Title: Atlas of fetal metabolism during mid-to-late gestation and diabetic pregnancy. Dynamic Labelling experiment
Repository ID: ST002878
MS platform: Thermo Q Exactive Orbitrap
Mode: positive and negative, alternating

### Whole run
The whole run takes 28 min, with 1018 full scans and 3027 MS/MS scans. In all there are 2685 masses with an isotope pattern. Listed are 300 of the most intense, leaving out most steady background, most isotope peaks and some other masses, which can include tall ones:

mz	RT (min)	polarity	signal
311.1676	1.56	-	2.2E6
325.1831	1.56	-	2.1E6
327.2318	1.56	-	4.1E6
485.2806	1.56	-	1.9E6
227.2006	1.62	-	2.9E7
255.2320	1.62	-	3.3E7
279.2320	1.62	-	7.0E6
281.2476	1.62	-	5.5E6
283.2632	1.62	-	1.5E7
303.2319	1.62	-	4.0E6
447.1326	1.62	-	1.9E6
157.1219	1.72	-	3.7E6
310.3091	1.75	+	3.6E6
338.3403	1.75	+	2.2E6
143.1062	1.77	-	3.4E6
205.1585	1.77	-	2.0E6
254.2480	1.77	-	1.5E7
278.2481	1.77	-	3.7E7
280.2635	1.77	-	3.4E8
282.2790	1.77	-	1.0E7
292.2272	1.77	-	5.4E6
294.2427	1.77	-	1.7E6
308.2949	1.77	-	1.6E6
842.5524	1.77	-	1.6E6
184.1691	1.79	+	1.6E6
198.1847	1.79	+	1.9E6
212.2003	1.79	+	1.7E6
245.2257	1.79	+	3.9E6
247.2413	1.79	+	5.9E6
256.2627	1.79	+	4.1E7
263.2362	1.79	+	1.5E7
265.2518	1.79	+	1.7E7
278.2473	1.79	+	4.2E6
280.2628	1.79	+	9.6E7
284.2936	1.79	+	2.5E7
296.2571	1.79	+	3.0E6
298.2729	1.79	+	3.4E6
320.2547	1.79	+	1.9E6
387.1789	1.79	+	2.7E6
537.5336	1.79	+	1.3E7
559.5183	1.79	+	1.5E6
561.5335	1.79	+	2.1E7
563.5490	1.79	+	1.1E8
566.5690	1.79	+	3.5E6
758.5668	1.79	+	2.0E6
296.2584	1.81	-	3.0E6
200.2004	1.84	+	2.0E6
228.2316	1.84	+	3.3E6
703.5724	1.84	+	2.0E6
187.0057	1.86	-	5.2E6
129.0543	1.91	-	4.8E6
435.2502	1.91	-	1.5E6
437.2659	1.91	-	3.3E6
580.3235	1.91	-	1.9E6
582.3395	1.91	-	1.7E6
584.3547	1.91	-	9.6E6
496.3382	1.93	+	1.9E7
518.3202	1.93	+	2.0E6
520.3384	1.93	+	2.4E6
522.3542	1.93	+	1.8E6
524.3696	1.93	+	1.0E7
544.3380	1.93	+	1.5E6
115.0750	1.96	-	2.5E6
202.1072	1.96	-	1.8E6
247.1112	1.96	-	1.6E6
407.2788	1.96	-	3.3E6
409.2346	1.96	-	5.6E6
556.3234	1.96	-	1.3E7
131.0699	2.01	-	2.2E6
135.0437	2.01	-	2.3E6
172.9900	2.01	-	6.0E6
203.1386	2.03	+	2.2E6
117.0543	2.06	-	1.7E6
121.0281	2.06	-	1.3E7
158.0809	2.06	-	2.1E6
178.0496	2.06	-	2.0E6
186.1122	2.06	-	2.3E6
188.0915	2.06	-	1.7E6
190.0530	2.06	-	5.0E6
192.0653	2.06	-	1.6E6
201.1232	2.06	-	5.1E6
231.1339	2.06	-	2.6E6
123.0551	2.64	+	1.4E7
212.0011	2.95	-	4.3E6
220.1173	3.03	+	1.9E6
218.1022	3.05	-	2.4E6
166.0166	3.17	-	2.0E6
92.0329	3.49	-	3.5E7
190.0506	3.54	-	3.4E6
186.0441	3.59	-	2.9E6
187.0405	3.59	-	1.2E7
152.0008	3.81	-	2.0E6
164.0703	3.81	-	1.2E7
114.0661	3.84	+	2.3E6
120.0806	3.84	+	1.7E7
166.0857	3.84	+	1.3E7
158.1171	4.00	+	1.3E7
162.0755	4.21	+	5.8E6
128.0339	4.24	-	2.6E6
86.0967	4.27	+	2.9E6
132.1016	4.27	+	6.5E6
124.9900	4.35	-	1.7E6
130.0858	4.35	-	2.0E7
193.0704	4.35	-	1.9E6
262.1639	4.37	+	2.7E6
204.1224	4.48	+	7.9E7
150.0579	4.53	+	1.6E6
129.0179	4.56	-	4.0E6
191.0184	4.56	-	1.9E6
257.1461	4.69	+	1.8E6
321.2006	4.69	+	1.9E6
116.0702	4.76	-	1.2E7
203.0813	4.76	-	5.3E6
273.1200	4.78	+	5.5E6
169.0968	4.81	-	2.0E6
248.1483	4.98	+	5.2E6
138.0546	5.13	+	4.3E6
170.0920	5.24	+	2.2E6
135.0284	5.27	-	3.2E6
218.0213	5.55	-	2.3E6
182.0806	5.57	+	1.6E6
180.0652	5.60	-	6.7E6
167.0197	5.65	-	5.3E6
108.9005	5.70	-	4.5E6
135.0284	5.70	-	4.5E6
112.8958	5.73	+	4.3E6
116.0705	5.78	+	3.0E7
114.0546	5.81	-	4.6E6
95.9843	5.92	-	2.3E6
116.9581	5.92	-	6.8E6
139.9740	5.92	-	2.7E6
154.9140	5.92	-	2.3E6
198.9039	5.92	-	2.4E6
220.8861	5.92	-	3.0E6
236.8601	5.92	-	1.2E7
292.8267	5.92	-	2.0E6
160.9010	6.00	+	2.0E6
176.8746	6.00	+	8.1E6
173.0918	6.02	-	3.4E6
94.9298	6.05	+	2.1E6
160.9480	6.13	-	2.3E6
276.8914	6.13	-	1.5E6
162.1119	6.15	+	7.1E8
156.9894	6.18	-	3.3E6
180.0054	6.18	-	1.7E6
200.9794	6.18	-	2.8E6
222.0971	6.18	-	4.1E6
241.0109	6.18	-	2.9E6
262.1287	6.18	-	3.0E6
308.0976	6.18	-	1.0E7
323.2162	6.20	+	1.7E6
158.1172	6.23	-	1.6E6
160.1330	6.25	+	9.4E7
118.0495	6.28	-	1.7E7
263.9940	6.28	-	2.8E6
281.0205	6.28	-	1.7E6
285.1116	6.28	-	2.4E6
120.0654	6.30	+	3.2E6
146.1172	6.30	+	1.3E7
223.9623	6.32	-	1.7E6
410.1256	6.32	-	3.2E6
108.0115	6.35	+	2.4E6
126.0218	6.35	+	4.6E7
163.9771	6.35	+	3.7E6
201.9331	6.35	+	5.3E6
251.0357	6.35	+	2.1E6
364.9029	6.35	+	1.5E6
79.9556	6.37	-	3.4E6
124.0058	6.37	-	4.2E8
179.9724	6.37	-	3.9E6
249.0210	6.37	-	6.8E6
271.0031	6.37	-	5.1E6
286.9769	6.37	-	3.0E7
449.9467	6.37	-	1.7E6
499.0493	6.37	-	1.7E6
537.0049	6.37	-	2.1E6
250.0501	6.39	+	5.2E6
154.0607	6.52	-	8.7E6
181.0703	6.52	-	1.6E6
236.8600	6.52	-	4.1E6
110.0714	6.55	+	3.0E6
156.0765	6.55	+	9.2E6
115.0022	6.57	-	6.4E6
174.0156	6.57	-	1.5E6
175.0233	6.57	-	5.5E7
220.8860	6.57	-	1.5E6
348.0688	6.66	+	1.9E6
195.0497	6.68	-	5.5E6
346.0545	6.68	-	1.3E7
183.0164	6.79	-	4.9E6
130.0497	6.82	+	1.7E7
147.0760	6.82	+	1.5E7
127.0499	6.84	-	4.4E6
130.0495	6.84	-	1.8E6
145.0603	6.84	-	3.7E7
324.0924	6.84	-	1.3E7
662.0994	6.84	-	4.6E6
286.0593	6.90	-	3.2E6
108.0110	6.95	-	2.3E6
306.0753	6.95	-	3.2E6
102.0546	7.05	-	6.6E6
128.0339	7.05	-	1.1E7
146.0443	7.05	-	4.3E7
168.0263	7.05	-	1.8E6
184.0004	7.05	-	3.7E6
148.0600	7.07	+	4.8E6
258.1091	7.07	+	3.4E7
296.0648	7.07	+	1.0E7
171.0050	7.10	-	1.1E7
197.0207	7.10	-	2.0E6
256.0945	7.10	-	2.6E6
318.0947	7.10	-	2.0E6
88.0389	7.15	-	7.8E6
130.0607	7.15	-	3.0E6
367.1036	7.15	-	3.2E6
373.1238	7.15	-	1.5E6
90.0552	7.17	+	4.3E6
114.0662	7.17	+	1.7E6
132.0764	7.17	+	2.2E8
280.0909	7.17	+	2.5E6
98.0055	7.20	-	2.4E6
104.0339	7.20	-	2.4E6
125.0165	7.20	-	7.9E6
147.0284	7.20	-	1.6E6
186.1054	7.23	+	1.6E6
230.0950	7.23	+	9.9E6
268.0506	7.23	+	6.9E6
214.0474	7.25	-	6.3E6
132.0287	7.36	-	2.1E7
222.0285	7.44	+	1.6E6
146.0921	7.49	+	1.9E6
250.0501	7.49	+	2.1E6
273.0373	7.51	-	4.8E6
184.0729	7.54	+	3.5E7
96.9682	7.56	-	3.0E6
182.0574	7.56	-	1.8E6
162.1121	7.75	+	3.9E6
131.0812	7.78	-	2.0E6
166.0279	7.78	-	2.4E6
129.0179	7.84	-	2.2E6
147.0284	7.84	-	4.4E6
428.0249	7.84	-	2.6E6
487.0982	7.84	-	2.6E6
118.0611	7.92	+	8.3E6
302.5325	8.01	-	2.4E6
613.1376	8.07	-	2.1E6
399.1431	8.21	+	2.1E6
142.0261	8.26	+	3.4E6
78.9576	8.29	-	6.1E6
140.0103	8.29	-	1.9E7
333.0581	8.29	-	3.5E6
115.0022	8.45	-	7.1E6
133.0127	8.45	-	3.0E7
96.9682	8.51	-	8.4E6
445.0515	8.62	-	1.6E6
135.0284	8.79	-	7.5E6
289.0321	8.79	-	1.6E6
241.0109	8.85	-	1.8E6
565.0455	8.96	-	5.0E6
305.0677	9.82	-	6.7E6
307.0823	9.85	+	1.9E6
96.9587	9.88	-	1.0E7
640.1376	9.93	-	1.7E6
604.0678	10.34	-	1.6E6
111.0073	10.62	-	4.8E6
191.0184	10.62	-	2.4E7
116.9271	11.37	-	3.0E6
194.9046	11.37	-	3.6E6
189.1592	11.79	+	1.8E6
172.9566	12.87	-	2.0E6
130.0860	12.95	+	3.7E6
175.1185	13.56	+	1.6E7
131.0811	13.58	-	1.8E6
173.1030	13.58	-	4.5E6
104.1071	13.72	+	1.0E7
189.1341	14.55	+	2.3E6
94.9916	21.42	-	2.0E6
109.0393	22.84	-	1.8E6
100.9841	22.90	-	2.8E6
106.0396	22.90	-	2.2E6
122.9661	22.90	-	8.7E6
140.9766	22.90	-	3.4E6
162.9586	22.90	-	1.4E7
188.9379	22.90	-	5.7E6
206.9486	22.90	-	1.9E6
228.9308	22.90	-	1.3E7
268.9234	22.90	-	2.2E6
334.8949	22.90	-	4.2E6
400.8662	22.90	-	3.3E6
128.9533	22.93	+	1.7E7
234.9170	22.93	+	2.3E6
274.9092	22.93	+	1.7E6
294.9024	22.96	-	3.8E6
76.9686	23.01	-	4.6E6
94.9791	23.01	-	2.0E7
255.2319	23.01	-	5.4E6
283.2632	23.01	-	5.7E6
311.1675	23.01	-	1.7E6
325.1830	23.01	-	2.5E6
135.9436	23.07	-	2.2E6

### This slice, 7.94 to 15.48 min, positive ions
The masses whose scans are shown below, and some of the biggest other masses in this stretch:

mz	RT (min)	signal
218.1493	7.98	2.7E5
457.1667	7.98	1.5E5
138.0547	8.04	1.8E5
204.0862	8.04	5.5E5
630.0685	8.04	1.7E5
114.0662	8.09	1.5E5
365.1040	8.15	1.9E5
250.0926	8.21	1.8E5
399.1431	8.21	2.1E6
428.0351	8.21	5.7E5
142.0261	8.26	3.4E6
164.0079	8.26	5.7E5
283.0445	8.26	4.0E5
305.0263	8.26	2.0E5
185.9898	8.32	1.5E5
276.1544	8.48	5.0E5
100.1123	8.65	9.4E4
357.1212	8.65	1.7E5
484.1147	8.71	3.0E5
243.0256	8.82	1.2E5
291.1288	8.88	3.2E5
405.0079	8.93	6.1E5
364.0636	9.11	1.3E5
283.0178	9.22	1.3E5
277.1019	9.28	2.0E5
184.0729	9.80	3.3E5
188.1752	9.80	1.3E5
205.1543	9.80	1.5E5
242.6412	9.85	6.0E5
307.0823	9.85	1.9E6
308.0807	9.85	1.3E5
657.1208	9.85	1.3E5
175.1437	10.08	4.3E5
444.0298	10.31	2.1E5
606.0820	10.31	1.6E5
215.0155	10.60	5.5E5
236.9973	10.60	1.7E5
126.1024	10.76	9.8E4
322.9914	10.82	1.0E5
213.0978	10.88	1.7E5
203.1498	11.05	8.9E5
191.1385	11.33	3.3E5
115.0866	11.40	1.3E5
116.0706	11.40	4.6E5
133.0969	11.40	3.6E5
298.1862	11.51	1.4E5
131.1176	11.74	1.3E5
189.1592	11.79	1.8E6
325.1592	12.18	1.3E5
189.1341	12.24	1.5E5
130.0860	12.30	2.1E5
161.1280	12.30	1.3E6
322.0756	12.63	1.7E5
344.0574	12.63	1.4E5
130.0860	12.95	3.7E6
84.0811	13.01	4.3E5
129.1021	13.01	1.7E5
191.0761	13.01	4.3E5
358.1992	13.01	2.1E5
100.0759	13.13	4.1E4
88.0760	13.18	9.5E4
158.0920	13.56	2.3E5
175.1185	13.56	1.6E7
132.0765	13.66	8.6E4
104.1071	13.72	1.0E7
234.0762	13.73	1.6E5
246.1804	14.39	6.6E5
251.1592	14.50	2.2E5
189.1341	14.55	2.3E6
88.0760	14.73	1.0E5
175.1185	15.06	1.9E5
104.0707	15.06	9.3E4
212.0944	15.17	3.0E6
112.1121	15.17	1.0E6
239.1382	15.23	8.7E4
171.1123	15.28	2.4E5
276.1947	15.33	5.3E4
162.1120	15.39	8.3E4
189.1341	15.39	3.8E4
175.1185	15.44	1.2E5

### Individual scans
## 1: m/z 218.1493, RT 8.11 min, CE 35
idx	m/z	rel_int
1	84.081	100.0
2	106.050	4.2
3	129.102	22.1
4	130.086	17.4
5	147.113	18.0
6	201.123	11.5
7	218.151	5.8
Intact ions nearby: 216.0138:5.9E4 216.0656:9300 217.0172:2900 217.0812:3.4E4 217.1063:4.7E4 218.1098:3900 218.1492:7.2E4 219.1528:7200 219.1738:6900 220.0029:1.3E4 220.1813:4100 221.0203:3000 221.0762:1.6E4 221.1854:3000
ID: Ion formula C9H20N3O3+; adduct and structure open.
Peaks: 84.081: C5H10N+; 106.050: C3H8NO3+; 129.102: C6H13N2O+ (loss of C3H7NO2); 130.086: C6H12NO2+ (loss of C3H8N2O); 147.113: C6H15N2O2+ (loss of C3H5NO); 201.123: C9H17N2O3+ (loss of NH3); 218.151: precursor

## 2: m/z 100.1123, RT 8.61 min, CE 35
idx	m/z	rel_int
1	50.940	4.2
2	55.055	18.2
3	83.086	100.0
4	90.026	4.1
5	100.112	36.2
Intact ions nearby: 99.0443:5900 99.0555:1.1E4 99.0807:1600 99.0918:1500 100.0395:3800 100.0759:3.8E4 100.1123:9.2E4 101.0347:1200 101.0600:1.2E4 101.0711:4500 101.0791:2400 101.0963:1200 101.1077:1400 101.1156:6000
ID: Ion formula C6H14N+; adduct and structure open. Likely class: Organonitrogen compounds.
Peaks: 55.055: C4H7+ (loss of C2H7N); 83.086: C6H11+ (loss of NH3); 100.112: precursor

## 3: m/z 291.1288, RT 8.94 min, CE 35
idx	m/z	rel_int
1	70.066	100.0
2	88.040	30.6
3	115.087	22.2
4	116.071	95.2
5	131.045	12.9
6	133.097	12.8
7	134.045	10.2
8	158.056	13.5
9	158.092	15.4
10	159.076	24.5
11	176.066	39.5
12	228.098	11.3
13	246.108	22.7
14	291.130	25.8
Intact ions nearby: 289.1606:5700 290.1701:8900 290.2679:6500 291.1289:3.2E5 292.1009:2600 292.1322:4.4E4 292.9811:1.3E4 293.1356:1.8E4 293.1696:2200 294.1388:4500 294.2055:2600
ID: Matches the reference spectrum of Argininosuccinic acid. Formula C10H18N4O6, ion [M+H]+, structure N=C(NCCCC(N)C(=O)O)NC(CC(=O)O)C(=O)O. No standard was run, so an isomer is possible.
Peaks: 70.066: C4H8N+; 88.040: C3H6NO2+; 115.087: C5H11N2O+; 116.071: C5H10NO2+; 131.045: C4H7N2O3+; 133.097: C5H13N2O2+; 134.045: C4H8NO4+; 158.056: C5H8N3O3+; 159.076: C6H11N2O3+; 176.066: C5H10N3O4+; 228.098: C9H14N3O4+ (loss of CH5NO2); 246.108: C9H16N3O5+ (loss of CH3NO); 291.130: precursor

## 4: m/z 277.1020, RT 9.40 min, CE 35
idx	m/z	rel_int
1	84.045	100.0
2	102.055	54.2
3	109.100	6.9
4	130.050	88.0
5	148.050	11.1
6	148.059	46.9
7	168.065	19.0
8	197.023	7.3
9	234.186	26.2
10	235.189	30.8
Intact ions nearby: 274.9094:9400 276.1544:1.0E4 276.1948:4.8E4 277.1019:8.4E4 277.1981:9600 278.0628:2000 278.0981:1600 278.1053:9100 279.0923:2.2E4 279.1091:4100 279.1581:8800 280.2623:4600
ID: [M+H]+ of C10H16N2O7, probably .gamma.-Glutamyl-L-glutamic Acid, NC(CCC(=O)NC(CCC(=O)O)C(=O)O)C(=O)O.
Peaks: 84.045: C4H6NO+; 102.055: C4H8NO2+; 130.050: C5H8NO3+; 148.059: C5H10NO4+; 168.065: C8H10NO3+
Possible structures for C10H16N2O7 [M+H]+ (probability): .gamma.-Glutamyl-L-glutamic Acid, NC(CCC(=O)NC(CCC(=O)O)C(=O)O)C(=O)O (80%); Glu-glu, NC(CCC(=O)O)C(=O)NC(CCC(=O)O)C(=O)O (5%); none of these (15%)

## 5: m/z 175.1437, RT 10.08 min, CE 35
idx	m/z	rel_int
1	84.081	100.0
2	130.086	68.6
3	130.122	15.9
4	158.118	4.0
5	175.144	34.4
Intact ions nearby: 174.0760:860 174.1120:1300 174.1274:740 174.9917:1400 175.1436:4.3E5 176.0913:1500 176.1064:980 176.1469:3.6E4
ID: Ion C8H19N2O2+, likely [M+H]+ of C8H18N2O2; structure open.
Peaks: 84.081: C5H10N+ (loss of C3H9NO2); 130.086: C6H12NO2+ (loss of C2H7N); 130.122: C7H16NO+ (loss of CH3NO); 158.118: C8H16NO2+ (loss of NH3); 175.144: precursor
Possible structures for C8H18N2O2 [M+H]+ (probability): N6,N6-Dimethyllysine, CN(C)CCCCC(N)C(=O)O (38%); 2-amino-6-(ethylamino)hexanoic acid, CCNCCCCC(N)C(=O)O (5%); none of these (57%)

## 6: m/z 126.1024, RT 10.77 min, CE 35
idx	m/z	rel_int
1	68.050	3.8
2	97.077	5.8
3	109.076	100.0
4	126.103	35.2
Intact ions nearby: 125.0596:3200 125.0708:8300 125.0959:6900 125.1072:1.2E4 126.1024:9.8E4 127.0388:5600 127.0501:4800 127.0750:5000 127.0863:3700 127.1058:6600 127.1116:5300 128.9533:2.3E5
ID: Ion formula C6H12N3+; adduct and structure open.
Peaks: 97.077: C5H9N2+ (loss of CH3N); 109.076: C6H9N2+ (loss of NH3); 126.103: precursor

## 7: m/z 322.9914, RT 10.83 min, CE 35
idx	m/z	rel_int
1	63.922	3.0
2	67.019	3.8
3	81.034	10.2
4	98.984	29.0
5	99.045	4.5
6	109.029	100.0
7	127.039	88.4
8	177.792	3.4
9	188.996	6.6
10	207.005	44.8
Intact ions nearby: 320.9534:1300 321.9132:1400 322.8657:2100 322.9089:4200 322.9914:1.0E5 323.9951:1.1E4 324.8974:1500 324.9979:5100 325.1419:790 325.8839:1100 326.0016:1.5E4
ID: Ion formula C6H13O11P2+; adduct and structure open. Likely class: Organooxygen compounds.
Peaks: 81.034: C5H5O+; 98.984: H4O4P+; 99.045: C5H7O2+; 109.029: C6H5O2+; 127.039: C6H7O3+

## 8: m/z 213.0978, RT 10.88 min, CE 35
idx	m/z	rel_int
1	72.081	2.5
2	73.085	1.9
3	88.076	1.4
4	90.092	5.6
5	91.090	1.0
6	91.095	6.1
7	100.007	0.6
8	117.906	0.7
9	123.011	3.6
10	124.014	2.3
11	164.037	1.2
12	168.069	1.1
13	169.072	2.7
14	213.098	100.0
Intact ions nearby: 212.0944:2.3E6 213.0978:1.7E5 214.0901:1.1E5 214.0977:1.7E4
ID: Ion formula C7H18NO4S+; adduct and structure open. Likely class: Organic sulfonic acids and derivatives. The selected precursor is its M+1 isotope peak.

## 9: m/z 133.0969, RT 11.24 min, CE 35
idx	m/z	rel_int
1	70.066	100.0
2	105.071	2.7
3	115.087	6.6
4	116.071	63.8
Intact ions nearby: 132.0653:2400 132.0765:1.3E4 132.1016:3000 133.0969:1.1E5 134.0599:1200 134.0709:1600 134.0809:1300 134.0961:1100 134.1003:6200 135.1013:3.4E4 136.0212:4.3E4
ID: [M+H]+ of C5H12N2O2, probably Ornithine, NCCCC(N)C(=O)O. Likely class: Carboxylic acids and derivatives.
Peaks: 70.066: C4H8N+ (loss of CH5NO2); 115.087: C5H11N2O+ (loss of H2O); 116.071: C5H10NO2+ (loss of NH3)
Possible structures for C5H12N2O2 [M+H]+ (probability): Ornithine, NCCCC(N)C(=O)O (83%); none of these (17%)

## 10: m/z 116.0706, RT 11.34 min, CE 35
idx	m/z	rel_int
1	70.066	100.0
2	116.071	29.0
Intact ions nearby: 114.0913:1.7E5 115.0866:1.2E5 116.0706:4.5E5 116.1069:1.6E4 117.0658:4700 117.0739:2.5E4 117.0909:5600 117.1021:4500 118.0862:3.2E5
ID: Comes out with scan 9, and together they fit one molecule, C5H12N2O2, as [M+H]+ there and [M+H-NH3]+ here. That would make the ion C5H10NO2+.
Peaks: 70.066: C4H8N+ (loss of CH2O2); 116.071: precursor

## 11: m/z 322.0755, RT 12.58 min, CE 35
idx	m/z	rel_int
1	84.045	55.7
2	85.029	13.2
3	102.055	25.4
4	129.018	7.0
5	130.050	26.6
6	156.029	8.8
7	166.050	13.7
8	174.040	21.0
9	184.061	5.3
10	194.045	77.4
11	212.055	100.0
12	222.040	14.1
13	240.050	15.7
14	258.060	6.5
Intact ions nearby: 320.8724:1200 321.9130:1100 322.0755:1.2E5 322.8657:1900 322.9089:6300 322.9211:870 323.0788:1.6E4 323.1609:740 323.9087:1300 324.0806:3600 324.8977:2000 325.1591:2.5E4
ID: Ion C11H16NO10+, likely [M+H]+ of C11H15NO10; structure open.
Peaks: 84.045: C4H6NO+; 85.029: C4H5O2+; 102.055: C4H8NO2+; 129.018: C5H5O4+; 130.050: C5H8NO3+; 156.029: C6H6NO4+; 166.050: C8H8NO3+; 174.040: C6H8NO5+; 184.061: C8H10NO4+; 194.045: C9H8NO4+; 212.055: C9H10NO5+; 222.040: C10H8NO5+; 240.050: C10H10NO6+; 258.060: C10H12NO7+ (loss of CH2O2 + H2O)

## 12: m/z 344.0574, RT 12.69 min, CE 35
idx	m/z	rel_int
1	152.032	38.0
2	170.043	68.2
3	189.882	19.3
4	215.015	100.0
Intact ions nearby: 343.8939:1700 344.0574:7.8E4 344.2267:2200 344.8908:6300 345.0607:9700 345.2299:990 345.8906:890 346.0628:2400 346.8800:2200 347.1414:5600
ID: Comes out with scan 11, and the two masses fit one molecule, C11H15NO10, as [M+H]+ there and [M+Na]+ here. So this ion is probably C11H15NNaO10+.
Peaks: 152.032: C5H7NNaO3+; 170.043: C5H9NNaO4+; 215.015: C6H8NaO7+
Possible structures for C11H15NO10 [M+Na]+ (probability): O=C(O)CCC(NC(=O)CC(O)(CC(=O)O)C(=O)O)C(=O)O (16%); O=C(O)CCC(NC(=O)C(O)(CC(=O)O)CC(=O)O)C(=O)O (5%); NC(CCC(=O)OC(CC(=O)O)(CC(=O)O)C(=O)O)C(=O)O (5%); NC(CCC(=O)O)C(=O)OC(CC(=O)O)(CC(=O)O)C(=O)O (4%); none of these (70%)

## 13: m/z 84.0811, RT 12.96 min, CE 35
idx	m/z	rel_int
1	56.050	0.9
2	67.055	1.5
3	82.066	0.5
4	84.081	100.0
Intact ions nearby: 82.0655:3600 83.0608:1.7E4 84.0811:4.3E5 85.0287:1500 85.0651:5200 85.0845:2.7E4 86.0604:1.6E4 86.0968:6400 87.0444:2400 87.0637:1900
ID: Ion formula C5H10N+; adduct and structure open.
Peaks: 56.050: C3H6N+ (loss of C2H4); 67.055: C5H7+ (loss of NH3); 84.081: precursor
Possible structures (probability): 1,2,3,6-Tetrahydropyridine, C1=CCNCC1 as [M+H]+ (23%); Pentanenitrile, CCCCC#N as [M+H]+ (7%); Prolinol, OCC1CCCN1 as [M+H-H2O]+ (3%); none of these (67%)

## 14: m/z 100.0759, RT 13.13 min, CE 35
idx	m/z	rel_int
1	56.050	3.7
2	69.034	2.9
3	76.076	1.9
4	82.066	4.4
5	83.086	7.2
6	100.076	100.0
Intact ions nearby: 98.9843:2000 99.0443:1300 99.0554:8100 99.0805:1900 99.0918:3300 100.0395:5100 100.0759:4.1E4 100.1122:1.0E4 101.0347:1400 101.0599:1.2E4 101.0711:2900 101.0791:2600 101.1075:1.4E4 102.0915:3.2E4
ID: Ion formula C5H10NO+; adduct and structure open.
Peaks: 56.050: C3H6N+ (loss of C2H4O); 69.034: C4H5O+ (loss of CH5N); 82.066: C5H8N+ (loss of H2O); 100.076: precursor

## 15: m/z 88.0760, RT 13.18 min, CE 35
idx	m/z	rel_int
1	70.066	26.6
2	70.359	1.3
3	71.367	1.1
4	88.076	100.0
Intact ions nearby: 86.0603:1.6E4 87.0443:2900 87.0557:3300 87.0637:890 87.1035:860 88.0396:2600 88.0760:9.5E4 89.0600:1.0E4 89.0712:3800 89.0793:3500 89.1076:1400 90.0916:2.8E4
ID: Ion formula C4H10NO+; adduct and structure open. A better scan would help confirm this.
Peaks: 70.066: C4H8N+ (loss of H2O); 88.076: precursor
Possible structures for C4H9NO [M+H]+ (probability): 2-(1-Aziridinyl)ethanol, OCCN1CC1 (7%); 3-aminobut-3-en-2-ol, C=C(N)C(C)O (3%); 2-(methylamino)prop-2-en-1-ol, C=C(CO)NC (3%); 1-(methylamino)prop-2-en-1-ol, C=CC(O)NC (3%); none of these (84%)

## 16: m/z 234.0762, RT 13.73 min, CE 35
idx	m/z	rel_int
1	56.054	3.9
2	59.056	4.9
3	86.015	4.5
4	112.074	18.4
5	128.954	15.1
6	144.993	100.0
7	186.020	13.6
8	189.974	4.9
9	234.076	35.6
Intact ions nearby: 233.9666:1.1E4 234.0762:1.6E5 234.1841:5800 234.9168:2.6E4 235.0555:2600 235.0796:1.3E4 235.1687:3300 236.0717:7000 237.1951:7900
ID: Tentatively C[N+](C)(CCO)CCCS(=O)(=O)[O-] (C7H17NO4S, [M+Na]+).
Peaks: 112.074: C4H11NNaO+; 144.993: C3H6NaO3S+ (loss of C4H11NO); 234.076: precursor
Possible structures for C7H17NO4S [M+Na]+ (probability): C[N+](C)(CCO)CCCS(=O)(=O)[O-] (51%); none of these (49%)

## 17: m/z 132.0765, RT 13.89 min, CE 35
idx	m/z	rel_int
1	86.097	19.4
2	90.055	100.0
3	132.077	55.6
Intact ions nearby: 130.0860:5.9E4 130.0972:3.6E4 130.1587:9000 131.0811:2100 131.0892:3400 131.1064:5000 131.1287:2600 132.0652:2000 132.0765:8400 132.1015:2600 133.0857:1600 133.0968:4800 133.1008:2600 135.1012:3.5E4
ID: Ion formula C4H10N3O2+; adduct and structure open. Likely class: Carboxylic acids and derivatives.
Peaks: 90.055: C3H8NO2+ (loss of CH2N2); 132.077: precursor

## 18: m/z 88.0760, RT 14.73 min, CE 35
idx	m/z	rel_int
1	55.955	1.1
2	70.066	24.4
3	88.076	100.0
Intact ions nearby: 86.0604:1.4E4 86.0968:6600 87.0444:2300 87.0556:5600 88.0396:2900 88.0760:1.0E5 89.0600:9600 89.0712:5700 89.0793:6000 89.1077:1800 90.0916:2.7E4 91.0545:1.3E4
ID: Ion formula C4H10NO+; adduct and structure open. A better scan would help confirm this.
Peaks: 70.066: C4H8N+ (loss of H2O); 88.076: precursor
Possible structures (probability): Diethanolamine, OCCNCCO as [M+H-H2O]+ (23%); 1,2-dimethylaziridin-2-ol, CN1CC1(C)O as [M+H]+ (4%); 2-(1-Aziridinyl)ethanol, OCCN1CC1 as [M+H]+ (3%); none of these (70%)

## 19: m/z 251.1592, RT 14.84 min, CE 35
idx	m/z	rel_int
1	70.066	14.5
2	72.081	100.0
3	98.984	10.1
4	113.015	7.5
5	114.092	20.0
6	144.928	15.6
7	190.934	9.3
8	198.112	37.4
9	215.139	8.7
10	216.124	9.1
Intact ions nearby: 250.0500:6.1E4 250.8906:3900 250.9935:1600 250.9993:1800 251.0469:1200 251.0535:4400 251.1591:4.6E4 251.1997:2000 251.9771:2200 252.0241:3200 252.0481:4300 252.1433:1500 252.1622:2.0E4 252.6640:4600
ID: By mass alone: 114.092 C6H12NO+, 72.081 C4H10N+, 70.066 C4H8N+. No confident formula. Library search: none.

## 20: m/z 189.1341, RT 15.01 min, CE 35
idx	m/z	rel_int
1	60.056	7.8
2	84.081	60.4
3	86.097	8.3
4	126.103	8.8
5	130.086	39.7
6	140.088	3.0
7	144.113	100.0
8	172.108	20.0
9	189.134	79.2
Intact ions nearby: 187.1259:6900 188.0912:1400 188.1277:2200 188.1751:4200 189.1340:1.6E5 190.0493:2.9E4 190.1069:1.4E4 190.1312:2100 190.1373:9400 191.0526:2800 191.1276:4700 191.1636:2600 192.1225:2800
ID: [M+H]+ of Homoarginine (C7H16N4O2); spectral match. N=C(N)NCCCCC(N)C(=O)O. Belongs to Organic acids and derivatives / Carboxylic acids and derivatives.
Peaks: 84.081: C5H10N+; 86.097: C5H12N+; 126.103: C6H12N3+ (loss of CH5NO2); 130.086: C6H12NO2+ (loss of CH5N3); 144.113: C6H14N3O+ (loss of CH3NO); 172.108: C7H14N3O2+ (loss of NH3); 189.134: precursor

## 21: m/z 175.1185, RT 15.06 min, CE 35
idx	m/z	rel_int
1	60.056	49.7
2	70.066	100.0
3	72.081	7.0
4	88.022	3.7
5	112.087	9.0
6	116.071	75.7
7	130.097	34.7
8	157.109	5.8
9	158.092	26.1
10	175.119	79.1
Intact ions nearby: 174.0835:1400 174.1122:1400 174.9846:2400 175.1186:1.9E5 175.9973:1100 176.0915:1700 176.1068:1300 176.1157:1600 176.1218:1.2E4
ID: [M+H]+ of Arginine (C6H14N4O2); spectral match. N=C(N)NCCCC(N)C(=O)O.
Peaks: 70.066: C4H8N+; 72.081: C4H10N+; 112.087: C5H10N3+ (loss of CH5NO2); 116.071: C5H10NO2+ (loss of CH5N3); 130.097: C5H12N3O+ (loss of CH3NO); 157.109: C6H13N4O+ (loss of H2O); 158.092: C6H12N3O2+ (loss of NH3); 175.119: precursor

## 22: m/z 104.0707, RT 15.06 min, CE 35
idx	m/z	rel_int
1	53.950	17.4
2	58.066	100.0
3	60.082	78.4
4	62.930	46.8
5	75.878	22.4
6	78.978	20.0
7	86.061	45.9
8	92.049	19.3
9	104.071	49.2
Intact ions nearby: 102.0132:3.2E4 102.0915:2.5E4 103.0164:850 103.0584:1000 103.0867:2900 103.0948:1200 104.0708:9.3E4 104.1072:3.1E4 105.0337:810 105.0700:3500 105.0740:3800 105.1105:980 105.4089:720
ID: Ion C4H10NO2+, likely [M+H]+ of C4H9NO2; structure open.
Peaks: 58.066: C3H8N+ (loss of CH2O2); 60.082: C3H10N+ (loss of CO2); 86.061: C4H8NO+ (loss of H2O); 104.071: precursor
Possible structures for C4H9NO2 [M+H]+ (probability): 3-aminoisobutanoic acid, CC(CN)C(=O)O (22%); none of these (78%)

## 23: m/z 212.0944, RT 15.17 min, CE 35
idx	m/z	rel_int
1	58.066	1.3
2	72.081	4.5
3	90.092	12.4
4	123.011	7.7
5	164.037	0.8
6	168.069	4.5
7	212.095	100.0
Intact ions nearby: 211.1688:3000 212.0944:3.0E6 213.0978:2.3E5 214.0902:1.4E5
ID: Ion formula C7H18NO4S+; adduct and structure open. Likely class: Organic sulfonic acids and derivatives.
Peaks: 58.066: C3H8N+; 72.081: C4H10N+; 90.092: C4H12NO+; 123.011: C3H7O3S+ (loss of C4H11NO); 164.037: C5H10NO3S+; 168.069: C5H14NO3S+ (loss of C2H4O); 212.095: precursor

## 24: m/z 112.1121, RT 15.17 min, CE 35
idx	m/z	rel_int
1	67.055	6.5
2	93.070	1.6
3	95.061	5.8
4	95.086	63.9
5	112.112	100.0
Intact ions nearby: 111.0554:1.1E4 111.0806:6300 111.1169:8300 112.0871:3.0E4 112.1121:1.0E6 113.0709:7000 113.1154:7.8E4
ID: Ion formula C7H14N+; adduct and structure open.
Peaks: 67.055: C5H7+ (loss of C2H7N); 95.086: C7H11+ (loss of NH3); 112.112: precursor

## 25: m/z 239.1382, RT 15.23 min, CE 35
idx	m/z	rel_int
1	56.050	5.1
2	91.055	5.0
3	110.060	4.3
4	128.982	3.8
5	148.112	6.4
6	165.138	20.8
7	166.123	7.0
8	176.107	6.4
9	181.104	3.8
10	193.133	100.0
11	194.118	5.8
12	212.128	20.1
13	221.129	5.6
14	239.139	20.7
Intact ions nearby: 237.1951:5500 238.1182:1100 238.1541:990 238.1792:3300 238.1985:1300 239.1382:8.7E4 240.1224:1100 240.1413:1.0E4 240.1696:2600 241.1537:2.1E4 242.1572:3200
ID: Ion formula C12H19N2O3+; adduct and structure open. Likely class: Carboxylic acids and derivatives.
Peaks: 56.050: C3H6N+; 91.055: C7H7+; 110.060: C6H8NO+; 148.112: C10H14N+ (loss of C2H5NO3); 165.138: C10H17N2+ (loss of C2H2O3); 166.123: C10H16NO+ (loss of C2H3NO2); 176.107: C11H14NO+ (loss of CH5NO2); 193.133: C11H17N2O+ (loss of CH2O2); 194.118: C11H16NO2+ (loss of CH3NO); 212.128: C11H18NO3+ (loss of HCN); 221.129: C12H17N2O2+ (loss of H2O); 239.139: precursor
Possible structures for C12H18N2O3 [M+H]+ (probability): O=C(O)C1C2CNCC(C2)C2CCCC(=O)N21 (4%); 2-amino-6-(2-formyl-5-methylpyrrol-1-yl)hexanoic acid, Cc1ccc(C=O)n1CCCCC(N)C(=O)O (in silico) (4%); O=C(O)C1CC2(CN1)CC1(CCCC1)NC2=O (3%); none of these (89%)

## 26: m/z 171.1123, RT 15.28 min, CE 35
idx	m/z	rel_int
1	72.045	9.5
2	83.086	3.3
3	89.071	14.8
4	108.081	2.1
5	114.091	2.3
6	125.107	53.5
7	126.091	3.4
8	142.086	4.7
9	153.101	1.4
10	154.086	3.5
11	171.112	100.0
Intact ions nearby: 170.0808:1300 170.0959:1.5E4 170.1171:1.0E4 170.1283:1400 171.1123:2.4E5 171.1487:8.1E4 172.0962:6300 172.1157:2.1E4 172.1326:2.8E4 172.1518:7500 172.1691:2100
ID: Ion formula C8H15N2O2+; adduct and structure open.
Peaks: 72.045: C3H6NO+ (loss of C5H9NO); 83.086: C6H11+ (loss of C2H4N2O2); 89.071: C3H9N2O+ (loss of C5H6O); 114.091: C6H12NO+ (loss of C2H3NO); 125.107: C7H13N2+ (loss of CH2O2); 126.091: C7H12NO+ (loss of CH3NO); 142.086: C7H12NO2+ (loss of CH3N); 154.086: C8H12NO2+ (loss of NH3); 171.112: precursor

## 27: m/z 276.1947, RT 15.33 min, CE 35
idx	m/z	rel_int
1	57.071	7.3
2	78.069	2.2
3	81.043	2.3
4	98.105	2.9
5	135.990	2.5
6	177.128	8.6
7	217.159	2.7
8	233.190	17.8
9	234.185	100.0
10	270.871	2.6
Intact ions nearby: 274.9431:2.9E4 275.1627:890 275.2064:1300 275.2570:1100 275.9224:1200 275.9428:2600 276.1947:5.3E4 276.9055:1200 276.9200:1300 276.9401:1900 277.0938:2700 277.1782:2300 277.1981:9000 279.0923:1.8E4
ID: Ion formula C17H26NO2+; adduct and structure open.
Peaks: 57.071: C4H9+; 177.128: C12H17O+ (loss of C5H9NO); 233.190: C16H25O+ (loss of HNCO); 234.185: C15H24NO+ (loss of C2H2O)

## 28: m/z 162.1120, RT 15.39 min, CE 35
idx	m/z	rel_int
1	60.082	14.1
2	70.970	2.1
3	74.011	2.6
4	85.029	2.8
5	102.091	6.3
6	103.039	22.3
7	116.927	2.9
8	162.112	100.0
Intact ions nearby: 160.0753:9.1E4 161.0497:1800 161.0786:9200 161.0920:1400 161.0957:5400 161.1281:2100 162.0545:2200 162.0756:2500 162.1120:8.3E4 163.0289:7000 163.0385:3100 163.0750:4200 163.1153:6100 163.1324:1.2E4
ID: Ion formula C7H16NO3+; adduct and structure open.
Peaks: 60.082: C3H10N+; 85.029: C4H5O2+; 102.091: C5H12NO+ (loss of C2H4O2); 103.039: C4H7O3+ (loss of C3H9N); 162.112: precursor

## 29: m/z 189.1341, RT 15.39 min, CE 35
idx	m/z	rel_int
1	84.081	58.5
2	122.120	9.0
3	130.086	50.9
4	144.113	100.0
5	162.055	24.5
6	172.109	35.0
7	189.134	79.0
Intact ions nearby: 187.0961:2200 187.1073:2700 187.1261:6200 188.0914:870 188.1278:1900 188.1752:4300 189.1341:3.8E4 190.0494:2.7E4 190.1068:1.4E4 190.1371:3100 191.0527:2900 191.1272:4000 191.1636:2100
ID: Ion formula C7H17N4O2+; adduct and structure open. Likely class: Carboxylic acids and derivatives.
Peaks: 84.081: C5H10N+; 130.086: C6H12NO2+ (loss of CH5N3); 144.113: C6H14N3O+ (loss of CH3NO); 172.109: C7H14N3O2+ (loss of NH3); 189.134: precursor

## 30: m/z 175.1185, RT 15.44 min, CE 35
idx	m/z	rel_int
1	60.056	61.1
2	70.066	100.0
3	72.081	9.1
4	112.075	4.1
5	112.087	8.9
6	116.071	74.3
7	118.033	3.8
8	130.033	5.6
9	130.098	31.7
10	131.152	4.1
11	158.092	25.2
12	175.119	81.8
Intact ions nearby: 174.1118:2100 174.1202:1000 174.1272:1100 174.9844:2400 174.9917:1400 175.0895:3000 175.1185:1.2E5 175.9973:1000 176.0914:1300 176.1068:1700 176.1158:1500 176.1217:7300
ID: [M+H]+ of Arginine (C6H14N4O2); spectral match. N=C(N)NCCCC(N)C(=O)O. Belongs to Organic acids and derivatives > Carboxylic acids and derivatives.
Peaks: 70.066: C4H8N+; 72.081: C4H10N+; 112.087: C5H10N3+ (loss of CH5NO2); 116.071: C5H10NO2+ (loss of CH5N3); 130.098: C5H12N3O+ (loss of CH3NO); 158.092: C6H12N3O2+ (loss of NH3); 175.119: precursor

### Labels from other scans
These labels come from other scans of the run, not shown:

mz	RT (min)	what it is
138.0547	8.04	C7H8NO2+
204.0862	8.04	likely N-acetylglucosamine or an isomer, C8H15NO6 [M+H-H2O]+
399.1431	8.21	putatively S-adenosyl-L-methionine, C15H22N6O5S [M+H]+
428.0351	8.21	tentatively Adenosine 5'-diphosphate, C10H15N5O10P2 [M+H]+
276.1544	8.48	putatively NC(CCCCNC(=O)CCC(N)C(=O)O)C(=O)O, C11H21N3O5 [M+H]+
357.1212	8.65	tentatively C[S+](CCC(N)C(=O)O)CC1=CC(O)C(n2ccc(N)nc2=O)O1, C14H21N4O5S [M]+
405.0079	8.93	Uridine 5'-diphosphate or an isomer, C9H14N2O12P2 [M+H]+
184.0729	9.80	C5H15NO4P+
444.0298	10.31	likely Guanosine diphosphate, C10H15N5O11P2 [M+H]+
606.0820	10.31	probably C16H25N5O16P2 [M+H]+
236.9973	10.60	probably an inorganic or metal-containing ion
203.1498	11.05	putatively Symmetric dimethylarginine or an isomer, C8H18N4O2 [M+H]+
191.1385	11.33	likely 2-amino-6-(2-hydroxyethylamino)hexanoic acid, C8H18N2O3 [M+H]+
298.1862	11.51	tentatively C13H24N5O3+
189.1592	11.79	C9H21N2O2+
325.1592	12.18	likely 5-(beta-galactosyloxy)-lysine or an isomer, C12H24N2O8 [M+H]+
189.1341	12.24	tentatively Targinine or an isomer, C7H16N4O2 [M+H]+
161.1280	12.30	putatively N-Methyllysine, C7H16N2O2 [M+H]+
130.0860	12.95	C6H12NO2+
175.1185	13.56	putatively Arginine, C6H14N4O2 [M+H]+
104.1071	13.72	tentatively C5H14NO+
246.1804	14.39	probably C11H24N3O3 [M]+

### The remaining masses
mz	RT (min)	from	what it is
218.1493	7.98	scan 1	C9H20N3O3+
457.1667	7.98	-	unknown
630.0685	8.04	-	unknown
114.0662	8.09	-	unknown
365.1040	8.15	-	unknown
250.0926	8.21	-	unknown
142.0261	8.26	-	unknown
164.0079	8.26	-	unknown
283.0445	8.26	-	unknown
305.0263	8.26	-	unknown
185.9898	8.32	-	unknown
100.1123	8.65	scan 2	C6H14N+
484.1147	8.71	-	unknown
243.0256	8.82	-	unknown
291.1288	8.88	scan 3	putatively Argininosuccinic acid, C10H18N4O6 [M+H]+
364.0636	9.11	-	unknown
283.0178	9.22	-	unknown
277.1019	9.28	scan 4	likely .gamma.-Glutamyl-L-glutamic Acid, C10H16N2O7 [M+H]+
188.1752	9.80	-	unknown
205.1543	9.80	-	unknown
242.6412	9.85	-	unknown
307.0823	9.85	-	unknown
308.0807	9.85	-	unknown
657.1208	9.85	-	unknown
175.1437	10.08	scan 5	probably C8H18N2O2 [M+H]+
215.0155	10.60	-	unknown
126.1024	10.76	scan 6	C6H12N3+
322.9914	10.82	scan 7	C6H13O11P2+
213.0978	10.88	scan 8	perhaps an isotope peak of C7H18NO4S+
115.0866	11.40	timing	probably [M+H-H2O]+ of the molecule that gives 133.0969 (likely Ornithine)
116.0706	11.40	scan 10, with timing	probably [M+H-NH3]+ of the molecule that gives 133.0969 (likely Ornithine)
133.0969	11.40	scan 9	likely Ornithine, C5H12N2O2 [M+H]+
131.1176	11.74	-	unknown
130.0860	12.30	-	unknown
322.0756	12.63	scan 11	probably C11H15NO10 [M+H]+
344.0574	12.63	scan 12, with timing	probably [M+Na]+ of the molecule that gives 322.0756 (C11H15NO10)
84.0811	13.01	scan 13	C5H10N+
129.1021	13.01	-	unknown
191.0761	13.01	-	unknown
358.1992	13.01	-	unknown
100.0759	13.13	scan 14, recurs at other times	C5H10NO+ (perhaps background, or a peak's tail)
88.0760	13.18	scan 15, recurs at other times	probably C4H10NO+ (perhaps background, or a peak's tail)
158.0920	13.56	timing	probably [M+H-NH3]+ of the molecule that gives 175.1185 (putatively Arginine)
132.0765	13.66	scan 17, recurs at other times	C4H10N3O2+ (perhaps background, or a peak's tail)
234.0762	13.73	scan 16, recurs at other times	tentatively C[N+](C)(CCO)CCCS(=O)(=O)[O-], C7H17NO4S [M+Na]+, usually a lab contaminant (perhaps background, or a peak's tail)
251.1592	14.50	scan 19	unknown
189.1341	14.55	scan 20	putatively Homoarginine, C7H16N4O2 [M+H]+
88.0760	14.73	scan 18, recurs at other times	probably C4H10NO+ (perhaps background, or a peak's tail)
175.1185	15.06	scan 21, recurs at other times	putatively Arginine, C6H14N4O2 [M+H]+ (perhaps background, or a peak's tail)
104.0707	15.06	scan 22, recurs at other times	probably C4H9NO2 [M+H]+ (perhaps background, or a peak's tail)
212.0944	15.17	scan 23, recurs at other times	C7H18NO4S+ (perhaps background, or a peak's tail)
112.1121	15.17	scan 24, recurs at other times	C7H14N+ (perhaps background, or a peak's tail)
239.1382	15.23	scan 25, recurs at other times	C12H19N2O3+ (perhaps background, or a peak's tail)
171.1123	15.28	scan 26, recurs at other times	C8H15N2O2+ (perhaps background, or a peak's tail)
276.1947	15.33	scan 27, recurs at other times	C17H26NO2+ (perhaps background, or a peak's tail)
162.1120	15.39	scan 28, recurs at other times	C7H16NO3+ (perhaps background, or a peak's tail)
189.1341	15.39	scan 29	C7H17N4O2+
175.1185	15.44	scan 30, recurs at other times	putatively Arginine, C6H14N4O2 [M+H]+ (perhaps background, or a peak's tail)

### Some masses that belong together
- At 11.40 min, 3 masses probably come from one molecule, likely Ornithine (C5H12N2O2): 133.0969 [M+H]+, 115.0866 [M+H-H2O]+ and 116.0706 [M+H-NH3]+.
- At 12.63 min, 2 masses probably come from one molecule, C11H15NO10: 322.0756 [M+H]+ and 344.0574 [M+Na]+.
- At 13.56 min, 2 masses probably come from one molecule, putatively Arginine (C6H14N4O2): 175.1185 [M+H]+ and 158.0920 [M+H-NH3]+.